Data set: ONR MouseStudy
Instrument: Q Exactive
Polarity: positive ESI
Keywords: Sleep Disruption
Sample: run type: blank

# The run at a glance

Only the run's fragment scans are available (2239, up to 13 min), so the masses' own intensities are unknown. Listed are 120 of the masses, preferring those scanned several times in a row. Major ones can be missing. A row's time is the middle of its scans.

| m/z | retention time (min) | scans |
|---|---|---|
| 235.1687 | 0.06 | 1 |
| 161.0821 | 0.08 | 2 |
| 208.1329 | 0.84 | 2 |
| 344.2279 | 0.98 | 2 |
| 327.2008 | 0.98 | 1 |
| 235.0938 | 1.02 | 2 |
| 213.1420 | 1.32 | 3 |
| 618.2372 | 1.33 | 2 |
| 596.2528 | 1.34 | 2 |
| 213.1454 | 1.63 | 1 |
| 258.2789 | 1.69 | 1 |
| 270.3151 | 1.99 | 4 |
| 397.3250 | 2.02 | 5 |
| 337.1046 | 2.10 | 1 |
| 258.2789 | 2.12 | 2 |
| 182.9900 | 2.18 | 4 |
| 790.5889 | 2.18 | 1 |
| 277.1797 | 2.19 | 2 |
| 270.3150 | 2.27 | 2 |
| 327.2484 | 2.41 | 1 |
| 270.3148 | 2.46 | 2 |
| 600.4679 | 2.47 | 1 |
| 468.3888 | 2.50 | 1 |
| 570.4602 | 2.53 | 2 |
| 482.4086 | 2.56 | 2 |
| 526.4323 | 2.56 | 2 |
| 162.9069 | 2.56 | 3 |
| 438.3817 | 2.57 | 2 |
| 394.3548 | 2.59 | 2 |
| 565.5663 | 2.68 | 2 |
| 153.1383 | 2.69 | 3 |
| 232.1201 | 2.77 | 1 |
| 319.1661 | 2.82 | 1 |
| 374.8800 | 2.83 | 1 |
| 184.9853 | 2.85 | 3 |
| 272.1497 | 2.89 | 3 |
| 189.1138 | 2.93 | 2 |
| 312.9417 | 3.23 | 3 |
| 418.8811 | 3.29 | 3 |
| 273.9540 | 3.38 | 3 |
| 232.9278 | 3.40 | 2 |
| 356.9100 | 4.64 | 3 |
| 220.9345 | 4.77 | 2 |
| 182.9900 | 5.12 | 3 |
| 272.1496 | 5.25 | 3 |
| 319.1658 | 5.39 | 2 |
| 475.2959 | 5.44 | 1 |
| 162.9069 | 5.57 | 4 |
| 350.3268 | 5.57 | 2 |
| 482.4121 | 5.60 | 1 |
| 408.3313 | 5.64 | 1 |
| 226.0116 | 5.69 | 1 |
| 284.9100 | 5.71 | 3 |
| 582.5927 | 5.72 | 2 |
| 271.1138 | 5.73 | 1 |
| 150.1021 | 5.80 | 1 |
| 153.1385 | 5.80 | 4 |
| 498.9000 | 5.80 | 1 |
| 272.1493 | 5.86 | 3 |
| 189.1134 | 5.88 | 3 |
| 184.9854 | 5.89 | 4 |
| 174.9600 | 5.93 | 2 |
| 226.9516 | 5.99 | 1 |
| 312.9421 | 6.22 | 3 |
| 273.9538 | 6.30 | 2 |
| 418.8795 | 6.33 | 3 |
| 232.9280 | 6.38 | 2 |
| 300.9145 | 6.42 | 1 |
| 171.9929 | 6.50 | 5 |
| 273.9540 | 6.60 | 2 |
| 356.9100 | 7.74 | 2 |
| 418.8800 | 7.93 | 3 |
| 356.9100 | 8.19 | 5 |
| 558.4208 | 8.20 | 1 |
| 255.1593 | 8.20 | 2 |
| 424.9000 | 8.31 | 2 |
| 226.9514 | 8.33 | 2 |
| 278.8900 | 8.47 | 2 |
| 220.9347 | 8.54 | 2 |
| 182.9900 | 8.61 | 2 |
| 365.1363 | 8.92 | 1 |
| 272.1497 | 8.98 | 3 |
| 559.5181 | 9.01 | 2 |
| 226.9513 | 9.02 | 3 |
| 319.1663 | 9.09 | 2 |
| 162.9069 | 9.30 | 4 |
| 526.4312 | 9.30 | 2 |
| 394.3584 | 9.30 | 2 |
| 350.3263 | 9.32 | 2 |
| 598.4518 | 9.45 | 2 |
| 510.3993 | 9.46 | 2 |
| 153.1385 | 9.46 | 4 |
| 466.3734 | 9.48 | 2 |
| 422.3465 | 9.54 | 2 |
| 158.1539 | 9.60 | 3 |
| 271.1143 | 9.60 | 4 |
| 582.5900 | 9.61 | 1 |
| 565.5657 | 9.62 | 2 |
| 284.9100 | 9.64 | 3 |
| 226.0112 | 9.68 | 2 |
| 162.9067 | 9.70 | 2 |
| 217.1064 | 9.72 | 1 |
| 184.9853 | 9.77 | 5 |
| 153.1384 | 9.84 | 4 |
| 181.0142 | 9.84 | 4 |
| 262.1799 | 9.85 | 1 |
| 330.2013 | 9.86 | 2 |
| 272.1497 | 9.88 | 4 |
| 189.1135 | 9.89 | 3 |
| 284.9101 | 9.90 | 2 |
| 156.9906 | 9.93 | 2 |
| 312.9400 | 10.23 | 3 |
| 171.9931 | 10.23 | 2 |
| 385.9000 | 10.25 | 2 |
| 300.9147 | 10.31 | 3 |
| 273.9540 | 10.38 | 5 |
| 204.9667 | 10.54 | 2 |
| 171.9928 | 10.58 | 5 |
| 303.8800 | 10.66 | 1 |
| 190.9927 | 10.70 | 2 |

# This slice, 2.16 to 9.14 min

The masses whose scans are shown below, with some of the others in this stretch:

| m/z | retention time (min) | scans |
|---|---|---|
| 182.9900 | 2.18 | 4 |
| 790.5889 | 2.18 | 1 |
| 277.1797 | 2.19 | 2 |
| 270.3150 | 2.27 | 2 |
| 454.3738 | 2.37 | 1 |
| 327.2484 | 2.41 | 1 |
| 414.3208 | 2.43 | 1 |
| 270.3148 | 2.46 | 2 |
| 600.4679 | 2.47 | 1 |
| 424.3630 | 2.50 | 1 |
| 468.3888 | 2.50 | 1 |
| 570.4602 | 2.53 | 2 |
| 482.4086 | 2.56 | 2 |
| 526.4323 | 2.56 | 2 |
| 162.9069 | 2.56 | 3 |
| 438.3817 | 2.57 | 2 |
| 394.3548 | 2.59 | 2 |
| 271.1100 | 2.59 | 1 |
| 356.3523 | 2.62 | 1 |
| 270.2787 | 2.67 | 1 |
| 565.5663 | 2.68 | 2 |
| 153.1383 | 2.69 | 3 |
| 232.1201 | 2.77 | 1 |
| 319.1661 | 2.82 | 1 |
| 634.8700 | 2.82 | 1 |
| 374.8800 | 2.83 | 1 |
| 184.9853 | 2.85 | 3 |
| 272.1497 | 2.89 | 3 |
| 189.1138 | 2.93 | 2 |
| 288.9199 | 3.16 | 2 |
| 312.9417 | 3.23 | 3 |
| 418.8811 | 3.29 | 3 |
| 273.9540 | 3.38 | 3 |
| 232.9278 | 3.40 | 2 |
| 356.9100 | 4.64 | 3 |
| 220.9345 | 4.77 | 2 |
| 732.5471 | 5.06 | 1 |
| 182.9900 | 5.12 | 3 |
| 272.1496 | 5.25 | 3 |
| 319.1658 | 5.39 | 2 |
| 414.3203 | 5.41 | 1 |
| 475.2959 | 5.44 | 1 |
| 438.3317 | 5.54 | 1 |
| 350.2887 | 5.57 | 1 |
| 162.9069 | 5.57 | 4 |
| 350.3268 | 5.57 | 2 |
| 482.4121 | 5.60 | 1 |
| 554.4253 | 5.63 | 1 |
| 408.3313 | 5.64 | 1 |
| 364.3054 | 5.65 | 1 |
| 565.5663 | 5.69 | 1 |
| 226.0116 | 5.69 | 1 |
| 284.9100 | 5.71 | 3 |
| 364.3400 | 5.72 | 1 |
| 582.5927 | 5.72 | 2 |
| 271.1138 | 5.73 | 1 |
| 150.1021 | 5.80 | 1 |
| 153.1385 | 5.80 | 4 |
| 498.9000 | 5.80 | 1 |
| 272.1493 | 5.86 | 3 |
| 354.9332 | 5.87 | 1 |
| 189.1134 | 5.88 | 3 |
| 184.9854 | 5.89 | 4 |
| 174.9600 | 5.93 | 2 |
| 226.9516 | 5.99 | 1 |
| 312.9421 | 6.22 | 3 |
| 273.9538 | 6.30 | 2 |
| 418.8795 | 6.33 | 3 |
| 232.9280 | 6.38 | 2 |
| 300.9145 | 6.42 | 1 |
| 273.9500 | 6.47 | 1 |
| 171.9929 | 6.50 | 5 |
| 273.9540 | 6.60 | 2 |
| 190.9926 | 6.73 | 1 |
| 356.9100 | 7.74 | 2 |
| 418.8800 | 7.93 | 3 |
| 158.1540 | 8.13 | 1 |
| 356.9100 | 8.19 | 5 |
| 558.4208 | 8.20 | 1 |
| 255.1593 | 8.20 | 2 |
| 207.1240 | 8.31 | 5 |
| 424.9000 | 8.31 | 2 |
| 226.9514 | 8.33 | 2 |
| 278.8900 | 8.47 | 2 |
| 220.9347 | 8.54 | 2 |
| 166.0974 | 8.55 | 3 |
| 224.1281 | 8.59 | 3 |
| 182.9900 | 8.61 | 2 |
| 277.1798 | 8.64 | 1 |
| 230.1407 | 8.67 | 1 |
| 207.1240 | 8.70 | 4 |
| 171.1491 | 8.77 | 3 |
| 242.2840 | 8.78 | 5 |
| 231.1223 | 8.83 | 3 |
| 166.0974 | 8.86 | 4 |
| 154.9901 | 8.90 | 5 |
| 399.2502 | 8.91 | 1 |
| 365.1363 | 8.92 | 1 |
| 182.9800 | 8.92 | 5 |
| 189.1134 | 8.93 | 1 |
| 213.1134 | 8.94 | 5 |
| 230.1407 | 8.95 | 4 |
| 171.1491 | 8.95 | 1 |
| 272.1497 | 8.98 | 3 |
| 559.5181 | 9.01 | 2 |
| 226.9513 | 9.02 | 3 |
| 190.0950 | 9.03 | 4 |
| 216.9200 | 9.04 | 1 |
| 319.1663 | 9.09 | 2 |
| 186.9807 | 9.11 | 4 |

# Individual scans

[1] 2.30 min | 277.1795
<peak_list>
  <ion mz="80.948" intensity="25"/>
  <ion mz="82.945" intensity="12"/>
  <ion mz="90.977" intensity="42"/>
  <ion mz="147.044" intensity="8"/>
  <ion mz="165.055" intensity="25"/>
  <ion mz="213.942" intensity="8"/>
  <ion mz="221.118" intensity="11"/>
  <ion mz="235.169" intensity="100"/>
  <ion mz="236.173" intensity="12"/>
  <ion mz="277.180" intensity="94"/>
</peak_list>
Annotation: Ion formula probably C17H25O3+.
Candidates for C17H24O3 [M+H]+, with the chance of each: (6-tert-butyl-2,2,4-trimethyl-3H-1-benzofuran-5-yl) acetate, CC(=O)Oc1c(C(C)(C)C)cc2c(c1C)CC(C)(C)O2 0.05; 1-(4-hexoxy-2-hydroxy-5-prop-2-enylphenyl)ethanone, C=CCc1cc(C(C)=O)c(O)cc1OCCCCCC 0.04; (2,6-ditert-butyl-4-formylphenyl) acetate, CC(=O)Oc1c(C(C)(C)C)cc(C=O)cc1C(C)(C)C 0.03; none of these 0.88
Peaks: 147.044 C9H7O2+; 165.055 C9H9O3+; 221.118 C13H17O3+ loss of C4H8; 235.169 C15H23O2+ loss of C2H2O; 277.180 precursor

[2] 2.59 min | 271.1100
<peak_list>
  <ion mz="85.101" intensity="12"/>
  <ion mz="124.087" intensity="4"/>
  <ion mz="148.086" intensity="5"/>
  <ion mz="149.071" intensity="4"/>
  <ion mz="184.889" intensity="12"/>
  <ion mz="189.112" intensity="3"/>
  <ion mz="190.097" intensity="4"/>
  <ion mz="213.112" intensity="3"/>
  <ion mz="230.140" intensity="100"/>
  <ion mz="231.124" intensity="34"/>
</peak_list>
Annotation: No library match. No formula scored well.

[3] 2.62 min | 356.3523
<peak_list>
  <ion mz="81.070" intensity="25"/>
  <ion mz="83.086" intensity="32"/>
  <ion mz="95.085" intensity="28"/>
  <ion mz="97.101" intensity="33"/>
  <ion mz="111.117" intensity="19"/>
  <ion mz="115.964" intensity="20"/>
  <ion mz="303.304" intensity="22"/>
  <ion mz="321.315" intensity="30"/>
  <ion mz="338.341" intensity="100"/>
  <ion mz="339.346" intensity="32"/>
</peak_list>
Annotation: C22H46NO2+; most likely C22H45NO2 as [M+H]+. No structure assigned.
Peaks: 81.070 C6H9+; 83.086 C6H11+; 95.085 C7H11+; 97.101 C7H13+; 111.117 C8H15+; 303.304 C22H39+ loss of 2 H2O + NH3; 321.315 C22H41O+ loss of H2O + NH3; 338.341 C22H44NO+ loss of H2O

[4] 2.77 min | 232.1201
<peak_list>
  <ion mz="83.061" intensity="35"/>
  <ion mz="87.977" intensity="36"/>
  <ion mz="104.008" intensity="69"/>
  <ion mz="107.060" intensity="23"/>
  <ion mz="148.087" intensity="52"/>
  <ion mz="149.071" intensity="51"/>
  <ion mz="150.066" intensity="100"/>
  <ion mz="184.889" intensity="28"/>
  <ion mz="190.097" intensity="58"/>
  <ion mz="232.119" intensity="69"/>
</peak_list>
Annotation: Ion formula probably C11H14N5O+. The call may need more than this one scan.
Peaks: 83.061 C4H7N2+; 107.060 C6H7N2+; 148.087 C8H10N3+ loss of C3H4N2O; 149.071 C8H9N2O+ loss of C3H5N3; 150.066 C7H8N3O+ loss of C4H6N2; 190.097 C10H12N3O+ loss of CH2N2; 232.119 precursor

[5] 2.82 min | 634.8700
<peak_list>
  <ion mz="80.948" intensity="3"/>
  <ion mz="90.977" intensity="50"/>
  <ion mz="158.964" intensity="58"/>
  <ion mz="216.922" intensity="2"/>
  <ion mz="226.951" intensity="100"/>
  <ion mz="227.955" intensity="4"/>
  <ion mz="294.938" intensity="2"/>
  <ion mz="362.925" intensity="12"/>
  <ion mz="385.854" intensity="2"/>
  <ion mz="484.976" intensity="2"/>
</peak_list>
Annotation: Reads as inorganic or metal-containing ion.

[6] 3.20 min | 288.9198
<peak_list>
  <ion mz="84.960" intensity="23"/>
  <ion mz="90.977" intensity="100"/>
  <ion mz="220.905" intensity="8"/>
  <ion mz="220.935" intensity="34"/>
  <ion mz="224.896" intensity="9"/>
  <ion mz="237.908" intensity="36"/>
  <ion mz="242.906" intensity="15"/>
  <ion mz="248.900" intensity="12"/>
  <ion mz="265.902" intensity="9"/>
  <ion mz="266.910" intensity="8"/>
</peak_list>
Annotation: Reads as inorganic or metal-containing ion.

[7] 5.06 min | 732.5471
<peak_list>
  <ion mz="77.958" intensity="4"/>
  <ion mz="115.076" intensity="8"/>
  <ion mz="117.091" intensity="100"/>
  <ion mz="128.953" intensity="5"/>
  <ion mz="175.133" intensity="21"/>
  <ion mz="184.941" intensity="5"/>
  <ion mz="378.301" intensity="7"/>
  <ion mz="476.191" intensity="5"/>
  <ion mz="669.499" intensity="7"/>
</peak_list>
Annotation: Likely PPG (12), CC(O)COC(C)COC(C)COC(C)COC(C)COC(C)COC(C)COC(C)COC(C)COC(C)COC(C)COC(C)CO or a close isomer (C36H74O13, [M+NH4]+).
Candidates for C36H74O13 [M+NH4]+, with the chance of each: PPG (12), CC(O)COC(C)COC(C)COC(C)COC(C)COC(C)COC(C)COC(C)COC(C)COC(C)COC(C)COC(C)CO 0.42; none of these 0.58
Peaks: 115.076 C6H11O2+; 117.091 C6H13O2+; 175.133 C9H19O3+; 378.301 C23H40NO3+

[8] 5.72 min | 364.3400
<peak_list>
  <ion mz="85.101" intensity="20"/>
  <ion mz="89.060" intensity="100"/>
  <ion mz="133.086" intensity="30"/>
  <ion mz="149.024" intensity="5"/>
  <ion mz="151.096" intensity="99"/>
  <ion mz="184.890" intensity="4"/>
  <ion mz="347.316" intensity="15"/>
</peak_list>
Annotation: Tentatively 2-[2-(2-tetradecoxyethoxy)ethoxy]ethanol, CCCCCCCCCCCCCCOCCOCCOCCO or a related isomer (C20H42O4, [M+NH4]+).
Candidates for C20H42O4 [M+NH4]+, with the chance of each: 2-[2-(2-tetradecoxyethoxy)ethoxy]ethanol, CCCCCCCCCCCCCCOCCOCCOCCO 0.36; none of these 0.64
Peaks: 85.101 C6H13+; 151.096 C6H15O4+; 347.316 C20H43O4+ loss of NH3

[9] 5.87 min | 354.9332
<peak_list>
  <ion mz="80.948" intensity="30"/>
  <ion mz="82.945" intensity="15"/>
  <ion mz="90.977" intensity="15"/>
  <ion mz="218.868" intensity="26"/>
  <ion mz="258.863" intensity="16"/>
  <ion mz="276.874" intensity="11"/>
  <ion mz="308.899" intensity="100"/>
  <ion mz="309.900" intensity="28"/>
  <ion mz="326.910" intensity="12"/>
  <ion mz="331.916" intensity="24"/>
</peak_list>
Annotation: Reads as inorganic or metal-containing ion.

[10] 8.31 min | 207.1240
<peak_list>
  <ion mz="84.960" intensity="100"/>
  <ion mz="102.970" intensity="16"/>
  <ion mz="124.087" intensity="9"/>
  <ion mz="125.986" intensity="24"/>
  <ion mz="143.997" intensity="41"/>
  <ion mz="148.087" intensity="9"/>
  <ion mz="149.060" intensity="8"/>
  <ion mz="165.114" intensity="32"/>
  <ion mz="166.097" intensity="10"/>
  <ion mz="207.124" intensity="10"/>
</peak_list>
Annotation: Ion formula probably C10H15N4O+. This ion alone may not settle the call. Much of the strong signal is not assigned to this ion.

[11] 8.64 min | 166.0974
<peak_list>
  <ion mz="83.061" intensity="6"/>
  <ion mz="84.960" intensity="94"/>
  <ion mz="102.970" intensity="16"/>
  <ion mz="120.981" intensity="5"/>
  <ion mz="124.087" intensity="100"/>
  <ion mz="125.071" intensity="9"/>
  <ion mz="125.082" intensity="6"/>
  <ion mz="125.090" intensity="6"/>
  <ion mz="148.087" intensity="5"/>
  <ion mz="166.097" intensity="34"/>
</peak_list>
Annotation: Ion formula probably C8H12N3O+.

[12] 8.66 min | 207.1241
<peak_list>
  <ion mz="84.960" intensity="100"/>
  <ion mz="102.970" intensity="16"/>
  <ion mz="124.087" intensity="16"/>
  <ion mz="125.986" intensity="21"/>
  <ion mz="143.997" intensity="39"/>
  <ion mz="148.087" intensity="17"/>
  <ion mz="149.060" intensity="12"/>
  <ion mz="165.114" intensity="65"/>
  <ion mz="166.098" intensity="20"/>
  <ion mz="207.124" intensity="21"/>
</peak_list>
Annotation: The ion is C10H15N4O+. A better scan would help confirm this. Much of the strong signal is not assigned to this ion.

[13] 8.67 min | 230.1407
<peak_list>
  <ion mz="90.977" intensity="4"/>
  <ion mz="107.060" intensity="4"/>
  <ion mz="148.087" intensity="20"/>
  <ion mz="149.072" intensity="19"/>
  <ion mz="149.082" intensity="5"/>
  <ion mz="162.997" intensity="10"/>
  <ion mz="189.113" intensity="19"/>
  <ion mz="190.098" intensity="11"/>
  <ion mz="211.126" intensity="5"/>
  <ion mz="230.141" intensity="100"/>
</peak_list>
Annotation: Ion formula probably C12H16N5+.
Peaks: 107.060 C6H7N2+; 148.087 C8H10N3+ loss of C4H6N2; 149.082 C7H9N4+ loss of C5H7N; 189.113 C10H13N4+ loss of C2H3N; 230.141 precursor

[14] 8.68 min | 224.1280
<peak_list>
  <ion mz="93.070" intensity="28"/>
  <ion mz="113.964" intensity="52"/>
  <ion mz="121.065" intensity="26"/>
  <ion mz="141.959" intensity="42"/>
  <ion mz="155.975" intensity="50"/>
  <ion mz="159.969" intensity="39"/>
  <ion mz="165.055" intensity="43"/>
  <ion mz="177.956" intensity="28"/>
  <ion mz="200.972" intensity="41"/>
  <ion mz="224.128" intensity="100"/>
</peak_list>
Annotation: The ion is C12H18NO3+. A better scan would help confirm this. Much of the strong signal is not assigned to this ion.

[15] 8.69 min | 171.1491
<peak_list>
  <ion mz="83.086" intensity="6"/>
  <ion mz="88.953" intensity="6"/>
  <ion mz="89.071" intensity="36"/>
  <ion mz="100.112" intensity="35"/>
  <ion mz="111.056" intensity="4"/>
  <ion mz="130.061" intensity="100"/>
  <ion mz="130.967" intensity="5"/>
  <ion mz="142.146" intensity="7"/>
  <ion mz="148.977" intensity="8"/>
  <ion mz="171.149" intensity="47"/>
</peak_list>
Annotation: C9H19N2O+; most likely C9H18N2O as [M+H]+. No structure assigned.

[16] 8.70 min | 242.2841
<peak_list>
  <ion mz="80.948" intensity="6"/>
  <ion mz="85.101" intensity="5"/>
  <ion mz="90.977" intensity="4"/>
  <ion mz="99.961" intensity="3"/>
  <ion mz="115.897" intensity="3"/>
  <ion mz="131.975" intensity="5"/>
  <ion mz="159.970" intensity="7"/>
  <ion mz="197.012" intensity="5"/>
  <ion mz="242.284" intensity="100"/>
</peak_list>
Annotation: The ion is C16H36N+. A better scan would help confirm this.

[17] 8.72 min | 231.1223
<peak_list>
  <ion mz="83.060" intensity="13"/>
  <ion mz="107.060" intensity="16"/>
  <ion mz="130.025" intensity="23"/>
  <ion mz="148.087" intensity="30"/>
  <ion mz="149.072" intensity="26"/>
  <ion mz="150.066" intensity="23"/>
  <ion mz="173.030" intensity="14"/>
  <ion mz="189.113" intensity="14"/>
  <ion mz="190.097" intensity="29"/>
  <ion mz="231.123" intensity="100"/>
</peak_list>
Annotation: Ion formula probably C12H15N4O+. A better scan would help confirm this.
Peaks: 83.060 C4H7N2+; 107.060 C6H7N2+; 148.087 C8H10N3+ loss of C4H5NO; 149.072 C8H9N2O+ loss of C4H6N2; 150.066 C7H8N3O+ loss of C5H7N; 189.113 C10H13N4+ loss of C2H2O; 190.097 C10H12N3O+ loss of C2H3N; 231.123 precursor

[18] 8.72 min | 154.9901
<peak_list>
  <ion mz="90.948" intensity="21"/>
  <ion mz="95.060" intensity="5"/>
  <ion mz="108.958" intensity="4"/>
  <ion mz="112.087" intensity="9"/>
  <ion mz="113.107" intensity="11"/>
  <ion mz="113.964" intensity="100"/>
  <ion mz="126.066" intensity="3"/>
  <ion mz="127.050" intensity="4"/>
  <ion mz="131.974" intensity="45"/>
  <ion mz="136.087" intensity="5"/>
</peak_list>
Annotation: Reads as iron adduct ion (FeC4H7N2O+).

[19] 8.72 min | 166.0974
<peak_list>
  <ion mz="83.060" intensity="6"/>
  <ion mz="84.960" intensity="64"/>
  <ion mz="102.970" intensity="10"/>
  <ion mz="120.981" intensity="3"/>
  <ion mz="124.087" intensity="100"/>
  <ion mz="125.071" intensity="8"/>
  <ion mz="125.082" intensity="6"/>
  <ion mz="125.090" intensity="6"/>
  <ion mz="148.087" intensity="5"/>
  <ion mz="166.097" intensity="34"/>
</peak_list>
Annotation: C8H12N3O+; most likely C8H11N3O as [M+H]+. No structure assigned.
Candidates for C8H11N3O [M+H]+, with the chance of each: N-(2,4-diaminophenyl)acetamide, CC(=O)Nc1ccc(N)cc1N 0.05; CC(=O)Nc1cnc(C)nc1C (in silico) 0.05; N-(2,5-dimethylpyrimidin-4-yl)acetamide, CC(=O)Nc1nc(C)ncc1C (in silico) 0.03; none of these 0.87
Peaks: 83.060 C4H7N2+ loss of C4H5NO; 124.087 C6H10N3+ loss of C2H2O; 125.071 C6H9N2O+ loss of C2H3N; 148.087 C8H10N3+ loss of H2O; 166.097 precursor

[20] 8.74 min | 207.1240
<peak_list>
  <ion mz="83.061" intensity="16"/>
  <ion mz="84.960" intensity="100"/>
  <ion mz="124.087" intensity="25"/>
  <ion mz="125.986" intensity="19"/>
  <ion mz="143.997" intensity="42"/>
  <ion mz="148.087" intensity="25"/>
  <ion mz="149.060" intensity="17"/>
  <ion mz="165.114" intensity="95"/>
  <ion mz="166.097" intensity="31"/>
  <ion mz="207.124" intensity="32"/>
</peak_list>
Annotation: The ion is C10H15N4O+.

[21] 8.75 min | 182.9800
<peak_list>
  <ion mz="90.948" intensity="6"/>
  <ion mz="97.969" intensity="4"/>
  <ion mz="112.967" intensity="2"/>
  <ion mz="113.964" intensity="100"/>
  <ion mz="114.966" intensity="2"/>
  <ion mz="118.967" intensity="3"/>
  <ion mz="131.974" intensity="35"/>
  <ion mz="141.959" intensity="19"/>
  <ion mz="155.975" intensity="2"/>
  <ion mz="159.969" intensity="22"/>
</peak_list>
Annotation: Reads as inorganic or metal-containing ion.

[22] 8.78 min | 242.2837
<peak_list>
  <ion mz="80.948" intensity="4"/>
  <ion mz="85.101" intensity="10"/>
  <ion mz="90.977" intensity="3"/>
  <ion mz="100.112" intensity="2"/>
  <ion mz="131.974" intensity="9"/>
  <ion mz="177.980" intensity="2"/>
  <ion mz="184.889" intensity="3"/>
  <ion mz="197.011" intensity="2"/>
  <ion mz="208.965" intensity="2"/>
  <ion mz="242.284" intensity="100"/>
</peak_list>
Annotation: The ion is C16H36N+.

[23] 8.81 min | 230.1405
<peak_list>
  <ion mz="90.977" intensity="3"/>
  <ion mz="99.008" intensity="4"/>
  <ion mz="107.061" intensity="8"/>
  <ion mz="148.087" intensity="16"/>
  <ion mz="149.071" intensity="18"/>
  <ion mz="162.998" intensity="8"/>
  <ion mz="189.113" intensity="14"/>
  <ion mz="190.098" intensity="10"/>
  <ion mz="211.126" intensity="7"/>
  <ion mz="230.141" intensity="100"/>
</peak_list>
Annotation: Ion formula probably C12H16N5+.

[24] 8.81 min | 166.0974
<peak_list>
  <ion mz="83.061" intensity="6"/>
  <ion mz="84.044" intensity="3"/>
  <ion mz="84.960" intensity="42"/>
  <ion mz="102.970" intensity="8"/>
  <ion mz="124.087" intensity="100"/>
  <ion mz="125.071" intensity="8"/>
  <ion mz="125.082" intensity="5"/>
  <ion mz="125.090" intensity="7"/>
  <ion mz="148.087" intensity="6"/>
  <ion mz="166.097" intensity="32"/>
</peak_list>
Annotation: C8H12N3O+; most likely C8H11N3O as [M+H]+. No structure assigned.
Candidates for C8H11N3O [M+H]+, with the chance of each: N-(2,4-diaminophenyl)acetamide, CC(=O)Nc1ccc(N)cc1N 0.05; CC(=O)Nc1cnc(C)nc1C (in silico) 0.05; N-(2,5-dimethylpyrimidin-4-yl)acetamide, CC(=O)Nc1nc(C)ncc1C (in silico) 0.03; none of these 0.87
Peaks: 83.061 C4H7N2+ loss of C4H5NO; 124.087 C6H10N3+ loss of C2H2O; 125.071 C6H9N2O+ loss of C2H3N; 148.087 C8H10N3+ loss of H2O; 166.097 precursor

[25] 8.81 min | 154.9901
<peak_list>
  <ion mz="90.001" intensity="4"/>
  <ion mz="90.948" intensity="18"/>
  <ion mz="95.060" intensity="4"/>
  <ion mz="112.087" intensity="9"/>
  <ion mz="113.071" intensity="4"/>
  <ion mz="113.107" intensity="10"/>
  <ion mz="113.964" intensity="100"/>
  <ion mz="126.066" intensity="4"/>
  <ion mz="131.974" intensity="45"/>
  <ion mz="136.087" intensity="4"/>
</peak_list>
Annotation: Reads as iron adduct ion (FeC4H7N2O+).

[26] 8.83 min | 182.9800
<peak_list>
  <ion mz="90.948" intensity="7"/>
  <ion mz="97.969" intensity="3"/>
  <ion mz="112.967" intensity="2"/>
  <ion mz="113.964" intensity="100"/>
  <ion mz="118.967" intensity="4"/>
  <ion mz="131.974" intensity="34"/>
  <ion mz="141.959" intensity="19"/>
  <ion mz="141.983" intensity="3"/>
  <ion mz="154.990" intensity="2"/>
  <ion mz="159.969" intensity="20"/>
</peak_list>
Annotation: Reads as inorganic or metal-containing ion.

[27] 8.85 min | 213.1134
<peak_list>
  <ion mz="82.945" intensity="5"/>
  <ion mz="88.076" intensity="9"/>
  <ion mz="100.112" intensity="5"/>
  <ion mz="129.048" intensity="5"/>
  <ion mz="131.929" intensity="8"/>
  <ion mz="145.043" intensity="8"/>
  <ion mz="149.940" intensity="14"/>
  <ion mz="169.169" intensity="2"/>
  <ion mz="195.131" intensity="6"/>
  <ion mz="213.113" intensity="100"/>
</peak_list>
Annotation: The ion is C12H13N4+. This ion alone may not settle the call.

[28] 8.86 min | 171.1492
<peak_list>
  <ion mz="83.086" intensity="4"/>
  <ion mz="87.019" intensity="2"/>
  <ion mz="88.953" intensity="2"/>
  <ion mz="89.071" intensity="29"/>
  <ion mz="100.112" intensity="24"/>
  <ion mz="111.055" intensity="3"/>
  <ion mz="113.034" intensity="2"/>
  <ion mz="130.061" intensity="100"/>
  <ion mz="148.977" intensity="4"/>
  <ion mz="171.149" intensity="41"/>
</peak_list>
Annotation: C9H19N2O+; most likely C9H18N2O as [M+H]+. No structure assigned. Much of the strong signal is not assigned to this ion.

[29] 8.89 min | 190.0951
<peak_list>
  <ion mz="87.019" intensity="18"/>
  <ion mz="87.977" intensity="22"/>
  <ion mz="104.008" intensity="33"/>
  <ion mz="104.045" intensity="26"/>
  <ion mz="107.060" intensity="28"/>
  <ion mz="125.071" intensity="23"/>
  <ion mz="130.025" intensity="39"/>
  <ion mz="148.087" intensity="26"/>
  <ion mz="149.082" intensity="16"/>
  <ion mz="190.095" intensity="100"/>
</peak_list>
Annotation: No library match. No formula scored well.

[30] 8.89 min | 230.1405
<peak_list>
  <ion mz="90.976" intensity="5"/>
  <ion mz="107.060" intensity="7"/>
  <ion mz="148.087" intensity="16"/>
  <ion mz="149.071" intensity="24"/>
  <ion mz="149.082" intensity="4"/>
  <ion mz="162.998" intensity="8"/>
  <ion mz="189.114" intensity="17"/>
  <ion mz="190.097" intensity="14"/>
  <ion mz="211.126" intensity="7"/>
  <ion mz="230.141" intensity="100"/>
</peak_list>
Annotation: Ion formula probably C12H16N5+.

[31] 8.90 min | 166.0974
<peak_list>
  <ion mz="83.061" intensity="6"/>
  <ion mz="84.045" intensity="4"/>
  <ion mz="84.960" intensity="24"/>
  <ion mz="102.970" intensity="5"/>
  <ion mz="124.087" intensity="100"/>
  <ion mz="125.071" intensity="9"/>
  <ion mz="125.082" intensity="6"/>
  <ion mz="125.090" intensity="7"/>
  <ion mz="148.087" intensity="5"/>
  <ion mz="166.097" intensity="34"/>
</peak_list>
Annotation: C8H12N3O+; most likely C8H11N3O as [M+H]+. No structure assigned.
Candidates for C8H11N3O [M+H]+, with the chance of each: N-(2,4-diaminophenyl)acetamide, CC(=O)Nc1ccc(N)cc1N 0.05; CC(=O)Nc1cnc(C)nc1C (in silico) 0.05; N-(2,5-dimethylpyrimidin-4-yl)acetamide, CC(=O)Nc1nc(C)ncc1C (in silico) 0.03; none of these 0.87
Peaks: 83.061 C4H7N2+ loss of C4H5NO; 124.087 C6H10N3+ loss of C2H2O; 125.071 C6H9N2O+ loss of C2H3N; 148.087 C8H10N3+ loss of H2O; 166.097 precursor

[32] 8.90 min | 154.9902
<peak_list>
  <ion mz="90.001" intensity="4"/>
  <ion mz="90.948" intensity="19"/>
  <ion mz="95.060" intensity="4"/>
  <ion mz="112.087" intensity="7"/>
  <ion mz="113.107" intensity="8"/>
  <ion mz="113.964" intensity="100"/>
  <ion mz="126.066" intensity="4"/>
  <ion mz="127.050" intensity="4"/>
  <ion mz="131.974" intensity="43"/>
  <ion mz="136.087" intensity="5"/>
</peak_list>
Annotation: Reads as iron adduct ion (FeC4H7N2O+).

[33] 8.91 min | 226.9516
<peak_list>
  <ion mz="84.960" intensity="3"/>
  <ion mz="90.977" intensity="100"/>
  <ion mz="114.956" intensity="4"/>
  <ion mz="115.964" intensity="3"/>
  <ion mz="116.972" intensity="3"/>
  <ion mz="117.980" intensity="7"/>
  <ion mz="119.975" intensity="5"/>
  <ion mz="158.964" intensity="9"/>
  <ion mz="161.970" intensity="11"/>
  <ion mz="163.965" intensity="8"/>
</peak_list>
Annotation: Reads as salt cluster ion.

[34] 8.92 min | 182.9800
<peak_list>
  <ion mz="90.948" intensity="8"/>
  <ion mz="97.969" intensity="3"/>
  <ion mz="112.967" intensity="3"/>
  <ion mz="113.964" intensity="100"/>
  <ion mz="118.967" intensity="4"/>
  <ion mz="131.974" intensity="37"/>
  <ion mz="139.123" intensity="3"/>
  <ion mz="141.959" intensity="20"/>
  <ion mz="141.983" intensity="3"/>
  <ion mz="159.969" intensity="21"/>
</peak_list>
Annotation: Reads as inorganic or metal-containing ion.

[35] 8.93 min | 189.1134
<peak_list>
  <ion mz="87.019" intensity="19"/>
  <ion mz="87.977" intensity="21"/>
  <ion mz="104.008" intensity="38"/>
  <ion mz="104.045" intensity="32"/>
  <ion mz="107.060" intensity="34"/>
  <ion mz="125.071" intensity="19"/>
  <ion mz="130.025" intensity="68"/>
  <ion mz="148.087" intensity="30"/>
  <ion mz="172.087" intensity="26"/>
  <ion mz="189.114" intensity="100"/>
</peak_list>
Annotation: Ion formula probably C10H13N4+. Possibly formed in the source.

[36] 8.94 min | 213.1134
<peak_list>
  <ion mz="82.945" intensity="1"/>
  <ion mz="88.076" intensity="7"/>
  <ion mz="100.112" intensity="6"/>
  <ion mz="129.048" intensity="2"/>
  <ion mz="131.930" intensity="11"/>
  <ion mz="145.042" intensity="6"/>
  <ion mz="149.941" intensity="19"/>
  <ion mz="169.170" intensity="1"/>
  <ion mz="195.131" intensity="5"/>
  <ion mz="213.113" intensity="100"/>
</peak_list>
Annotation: Ion formula probably C12H13N4+. This ion alone may not settle the call.

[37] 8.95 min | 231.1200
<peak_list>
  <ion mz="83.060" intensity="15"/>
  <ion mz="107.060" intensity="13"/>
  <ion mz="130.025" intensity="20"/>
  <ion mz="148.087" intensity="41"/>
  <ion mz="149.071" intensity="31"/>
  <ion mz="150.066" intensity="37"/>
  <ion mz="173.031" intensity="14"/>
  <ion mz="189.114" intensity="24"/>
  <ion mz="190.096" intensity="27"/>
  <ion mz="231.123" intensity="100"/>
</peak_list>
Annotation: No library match. No formula scored well.

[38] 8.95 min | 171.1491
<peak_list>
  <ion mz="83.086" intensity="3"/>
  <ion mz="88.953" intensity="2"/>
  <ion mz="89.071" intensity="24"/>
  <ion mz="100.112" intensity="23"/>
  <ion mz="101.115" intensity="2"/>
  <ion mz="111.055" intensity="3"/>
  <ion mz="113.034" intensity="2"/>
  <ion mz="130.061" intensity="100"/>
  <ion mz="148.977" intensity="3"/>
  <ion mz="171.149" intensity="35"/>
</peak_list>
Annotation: C9H19N2O+; most likely C9H18N2O as [M+H]+. No structure assigned. Much of the strong signal is not assigned to this ion.

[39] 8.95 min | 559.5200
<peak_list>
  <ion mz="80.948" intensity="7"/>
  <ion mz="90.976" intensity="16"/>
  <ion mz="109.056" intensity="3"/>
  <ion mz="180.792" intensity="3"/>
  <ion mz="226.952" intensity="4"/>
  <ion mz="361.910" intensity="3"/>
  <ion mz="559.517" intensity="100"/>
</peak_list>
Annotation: Reads as inorganic or metal-containing ion. A better scan would help confirm this.

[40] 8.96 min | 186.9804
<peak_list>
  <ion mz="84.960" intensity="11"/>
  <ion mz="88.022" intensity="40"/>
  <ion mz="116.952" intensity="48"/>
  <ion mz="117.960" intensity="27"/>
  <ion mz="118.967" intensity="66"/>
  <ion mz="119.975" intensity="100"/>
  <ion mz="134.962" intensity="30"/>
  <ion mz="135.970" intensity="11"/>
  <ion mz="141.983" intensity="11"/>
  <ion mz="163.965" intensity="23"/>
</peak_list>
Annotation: Reads as inorganic or metal-containing ion.

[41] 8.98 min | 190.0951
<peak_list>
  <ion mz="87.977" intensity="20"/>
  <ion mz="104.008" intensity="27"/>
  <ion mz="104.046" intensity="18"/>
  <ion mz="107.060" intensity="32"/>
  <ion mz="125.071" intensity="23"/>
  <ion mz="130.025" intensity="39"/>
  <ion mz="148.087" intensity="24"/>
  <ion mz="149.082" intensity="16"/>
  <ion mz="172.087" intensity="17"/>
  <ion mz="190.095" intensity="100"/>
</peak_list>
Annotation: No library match. No formula scored well.

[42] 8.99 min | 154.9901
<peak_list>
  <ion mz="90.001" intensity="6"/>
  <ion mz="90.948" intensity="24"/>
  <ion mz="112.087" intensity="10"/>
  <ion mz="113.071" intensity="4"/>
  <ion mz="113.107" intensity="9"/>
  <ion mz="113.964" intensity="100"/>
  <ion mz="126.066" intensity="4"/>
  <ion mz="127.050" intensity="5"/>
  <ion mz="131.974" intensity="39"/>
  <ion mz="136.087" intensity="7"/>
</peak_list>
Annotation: Reads as iron adduct ion (FeC4H7N2O+).

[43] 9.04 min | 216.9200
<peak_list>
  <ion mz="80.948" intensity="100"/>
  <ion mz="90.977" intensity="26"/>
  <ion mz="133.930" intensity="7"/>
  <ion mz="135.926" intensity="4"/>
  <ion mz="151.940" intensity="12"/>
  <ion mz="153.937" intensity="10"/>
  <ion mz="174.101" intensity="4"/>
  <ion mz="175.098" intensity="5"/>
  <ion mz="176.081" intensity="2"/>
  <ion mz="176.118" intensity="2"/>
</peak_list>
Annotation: Reads as inorganic or metal-containing ion.

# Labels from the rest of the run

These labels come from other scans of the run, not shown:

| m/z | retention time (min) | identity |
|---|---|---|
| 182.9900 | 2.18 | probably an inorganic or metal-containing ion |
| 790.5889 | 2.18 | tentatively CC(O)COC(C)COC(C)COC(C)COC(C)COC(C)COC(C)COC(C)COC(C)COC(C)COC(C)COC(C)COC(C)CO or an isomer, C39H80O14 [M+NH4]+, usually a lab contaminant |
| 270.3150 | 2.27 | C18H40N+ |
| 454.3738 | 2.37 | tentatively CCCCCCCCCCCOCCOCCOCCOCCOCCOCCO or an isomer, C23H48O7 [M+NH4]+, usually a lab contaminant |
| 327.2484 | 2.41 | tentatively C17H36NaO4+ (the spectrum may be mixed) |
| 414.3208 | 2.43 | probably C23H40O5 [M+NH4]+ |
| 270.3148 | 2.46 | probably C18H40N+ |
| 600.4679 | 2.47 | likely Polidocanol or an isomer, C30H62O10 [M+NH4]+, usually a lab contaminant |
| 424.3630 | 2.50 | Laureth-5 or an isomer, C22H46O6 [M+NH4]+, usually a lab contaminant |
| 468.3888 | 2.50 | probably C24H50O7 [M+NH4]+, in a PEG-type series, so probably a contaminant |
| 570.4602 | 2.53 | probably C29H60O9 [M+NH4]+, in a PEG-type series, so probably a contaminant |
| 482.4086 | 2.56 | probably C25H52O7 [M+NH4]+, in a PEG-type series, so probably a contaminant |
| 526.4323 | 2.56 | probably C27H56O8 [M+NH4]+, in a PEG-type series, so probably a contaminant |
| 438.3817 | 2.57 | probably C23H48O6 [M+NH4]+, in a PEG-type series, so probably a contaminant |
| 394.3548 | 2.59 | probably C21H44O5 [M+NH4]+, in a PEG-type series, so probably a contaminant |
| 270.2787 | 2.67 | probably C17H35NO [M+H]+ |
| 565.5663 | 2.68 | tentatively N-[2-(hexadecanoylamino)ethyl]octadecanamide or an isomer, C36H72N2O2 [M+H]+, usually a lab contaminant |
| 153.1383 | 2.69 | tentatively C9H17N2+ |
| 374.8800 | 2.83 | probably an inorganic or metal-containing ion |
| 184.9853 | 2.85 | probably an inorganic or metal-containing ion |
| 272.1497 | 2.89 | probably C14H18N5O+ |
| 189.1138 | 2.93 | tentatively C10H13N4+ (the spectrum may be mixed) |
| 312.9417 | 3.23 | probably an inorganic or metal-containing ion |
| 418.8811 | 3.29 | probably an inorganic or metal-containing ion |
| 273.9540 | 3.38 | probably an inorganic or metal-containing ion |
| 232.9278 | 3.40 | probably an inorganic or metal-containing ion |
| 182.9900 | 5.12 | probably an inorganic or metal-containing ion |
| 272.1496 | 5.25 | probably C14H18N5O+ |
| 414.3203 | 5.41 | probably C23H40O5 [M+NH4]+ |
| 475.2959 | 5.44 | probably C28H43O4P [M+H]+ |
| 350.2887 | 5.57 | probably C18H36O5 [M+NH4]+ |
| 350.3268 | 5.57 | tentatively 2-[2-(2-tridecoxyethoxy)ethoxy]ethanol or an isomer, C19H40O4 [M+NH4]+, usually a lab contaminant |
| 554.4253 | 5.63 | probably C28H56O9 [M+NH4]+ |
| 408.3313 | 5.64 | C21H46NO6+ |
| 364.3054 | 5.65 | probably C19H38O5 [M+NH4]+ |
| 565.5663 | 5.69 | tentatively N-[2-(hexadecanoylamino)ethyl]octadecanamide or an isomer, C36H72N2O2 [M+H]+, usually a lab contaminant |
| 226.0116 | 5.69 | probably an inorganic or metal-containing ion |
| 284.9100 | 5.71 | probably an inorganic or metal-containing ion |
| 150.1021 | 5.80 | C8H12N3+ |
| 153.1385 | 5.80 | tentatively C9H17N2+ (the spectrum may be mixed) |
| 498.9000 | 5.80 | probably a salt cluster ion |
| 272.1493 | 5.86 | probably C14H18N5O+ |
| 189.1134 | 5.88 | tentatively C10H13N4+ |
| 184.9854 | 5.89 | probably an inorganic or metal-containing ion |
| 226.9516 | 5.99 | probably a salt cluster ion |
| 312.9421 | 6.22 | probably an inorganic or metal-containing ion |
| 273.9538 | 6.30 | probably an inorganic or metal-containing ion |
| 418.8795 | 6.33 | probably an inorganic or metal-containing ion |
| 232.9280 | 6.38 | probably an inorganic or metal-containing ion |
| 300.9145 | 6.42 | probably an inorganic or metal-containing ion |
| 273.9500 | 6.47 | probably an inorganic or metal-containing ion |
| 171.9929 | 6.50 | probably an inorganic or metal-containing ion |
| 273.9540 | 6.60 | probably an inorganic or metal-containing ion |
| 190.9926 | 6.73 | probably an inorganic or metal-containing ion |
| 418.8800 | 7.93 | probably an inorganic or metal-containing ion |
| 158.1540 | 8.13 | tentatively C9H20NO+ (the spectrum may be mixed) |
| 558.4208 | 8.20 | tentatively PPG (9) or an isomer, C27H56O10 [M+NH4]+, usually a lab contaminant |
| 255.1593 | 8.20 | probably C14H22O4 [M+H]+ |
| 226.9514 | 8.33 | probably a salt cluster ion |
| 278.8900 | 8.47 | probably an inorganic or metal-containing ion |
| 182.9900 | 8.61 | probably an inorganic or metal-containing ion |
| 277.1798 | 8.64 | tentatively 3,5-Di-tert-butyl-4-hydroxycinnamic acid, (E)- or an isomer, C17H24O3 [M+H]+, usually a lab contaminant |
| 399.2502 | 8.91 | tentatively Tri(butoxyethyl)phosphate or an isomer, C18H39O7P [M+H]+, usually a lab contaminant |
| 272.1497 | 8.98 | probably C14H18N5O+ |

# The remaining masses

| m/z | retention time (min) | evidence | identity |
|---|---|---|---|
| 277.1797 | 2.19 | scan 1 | tentatively C17H25O3+ |
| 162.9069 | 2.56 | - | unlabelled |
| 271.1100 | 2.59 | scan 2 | unlabelled |
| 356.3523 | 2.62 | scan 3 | probably C22H45NO2 [M+H]+ |
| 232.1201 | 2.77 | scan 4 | tentatively C11H14N5O+ |
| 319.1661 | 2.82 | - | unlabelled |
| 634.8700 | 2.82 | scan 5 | probably an inorganic or metal-containing ion |
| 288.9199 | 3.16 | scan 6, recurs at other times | probably an inorganic or metal-containing ion (perhaps background, or a peak's tail) |
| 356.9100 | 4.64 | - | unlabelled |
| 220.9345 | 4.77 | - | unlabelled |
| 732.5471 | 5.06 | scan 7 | likely PPG (12) or an isomer, C36H74O13 [M+NH4]+, usually a lab contaminant |
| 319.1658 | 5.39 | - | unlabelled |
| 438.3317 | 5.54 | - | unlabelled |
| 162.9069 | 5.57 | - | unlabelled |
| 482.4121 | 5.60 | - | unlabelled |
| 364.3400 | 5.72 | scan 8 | tentatively 2-[2-(2-tetradecoxyethoxy)ethoxy]ethanol or an isomer, C20H42O4 [M+NH4]+, usually a lab contaminant |
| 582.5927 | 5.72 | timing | probably [M+NH4]+ of the molecule that gives 565.5663 (tentatively N-[2-(hexadecanoylamino)ethyl]octadecanamide or an isomer), usually a lab contaminant |
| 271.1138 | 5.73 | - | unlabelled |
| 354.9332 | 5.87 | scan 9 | probably an inorganic or metal-containing ion |
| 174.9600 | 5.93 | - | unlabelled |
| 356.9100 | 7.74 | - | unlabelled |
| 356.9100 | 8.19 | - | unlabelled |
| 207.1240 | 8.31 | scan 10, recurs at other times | tentatively C10H15N4O+ (the spectrum may be mixed) (perhaps background, or a peak's tail) |
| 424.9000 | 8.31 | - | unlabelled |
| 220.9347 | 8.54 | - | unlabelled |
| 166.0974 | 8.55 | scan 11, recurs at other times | tentatively C8H12N3O+ (perhaps background, or a peak's tail) |
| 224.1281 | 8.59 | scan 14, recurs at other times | probably C12H18NO3+ (the spectrum may be mixed) (perhaps background, or a peak's tail) |
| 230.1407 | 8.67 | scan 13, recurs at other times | tentatively C12H16N5+ (perhaps background, or a peak's tail) |
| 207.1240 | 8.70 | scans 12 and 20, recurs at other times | probably C10H15N4O+ (the spectrum may be mixed) (perhaps background, or a peak's tail) |
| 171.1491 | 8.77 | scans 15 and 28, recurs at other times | probably C9H18N2O [M+H]+ (perhaps background, or a peak's tail) |
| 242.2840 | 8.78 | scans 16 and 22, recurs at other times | probably C16H36N+ (perhaps background, or a peak's tail) |
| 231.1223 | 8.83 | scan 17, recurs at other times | tentatively C12H15N4O+ (perhaps background, or a peak's tail) |
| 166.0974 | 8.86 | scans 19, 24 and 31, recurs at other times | probably C8H11N3O [M+H]+ (perhaps background, or a peak's tail) |
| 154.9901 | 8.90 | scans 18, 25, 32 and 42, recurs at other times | probably an iron adduct ion (perhaps background, or a peak's tail) |
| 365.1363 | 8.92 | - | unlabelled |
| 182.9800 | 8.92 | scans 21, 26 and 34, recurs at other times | probably an inorganic or metal-containing ion (perhaps background, or a peak's tail) |
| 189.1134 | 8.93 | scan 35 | tentatively C10H13N4+ |
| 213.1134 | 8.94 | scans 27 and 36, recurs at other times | probably C12H13N4+ (perhaps background, or a peak's tail) |
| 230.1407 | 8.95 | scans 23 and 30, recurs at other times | tentatively C12H16N5+ (perhaps background, or a peak's tail) |
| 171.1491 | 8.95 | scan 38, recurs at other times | probably C9H18N2O [M+H]+ (the spectrum may be mixed) (perhaps background, or a peak's tail) |
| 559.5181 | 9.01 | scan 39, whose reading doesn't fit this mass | unlabelled |
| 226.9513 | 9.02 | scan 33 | probably a salt cluster ion |
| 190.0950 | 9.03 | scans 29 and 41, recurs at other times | unlabelled (perhaps background, or a peak's tail) |
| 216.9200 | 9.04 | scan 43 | probably an inorganic or metal-containing ion |
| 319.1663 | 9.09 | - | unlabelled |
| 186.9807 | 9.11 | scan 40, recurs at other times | probably an inorganic or metal-containing ion (perhaps background, or a peak's tail) |

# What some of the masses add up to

- At 5.69 min, 2 masses probably come from one molecule, tentatively N-[2-(hexadecanoylamino)ethyl]octadecanamide or an isomer (C36H72N2O2), usually a lab contaminant: 565.5663 [M+H]+ and 582.5927 [M+NH4]+.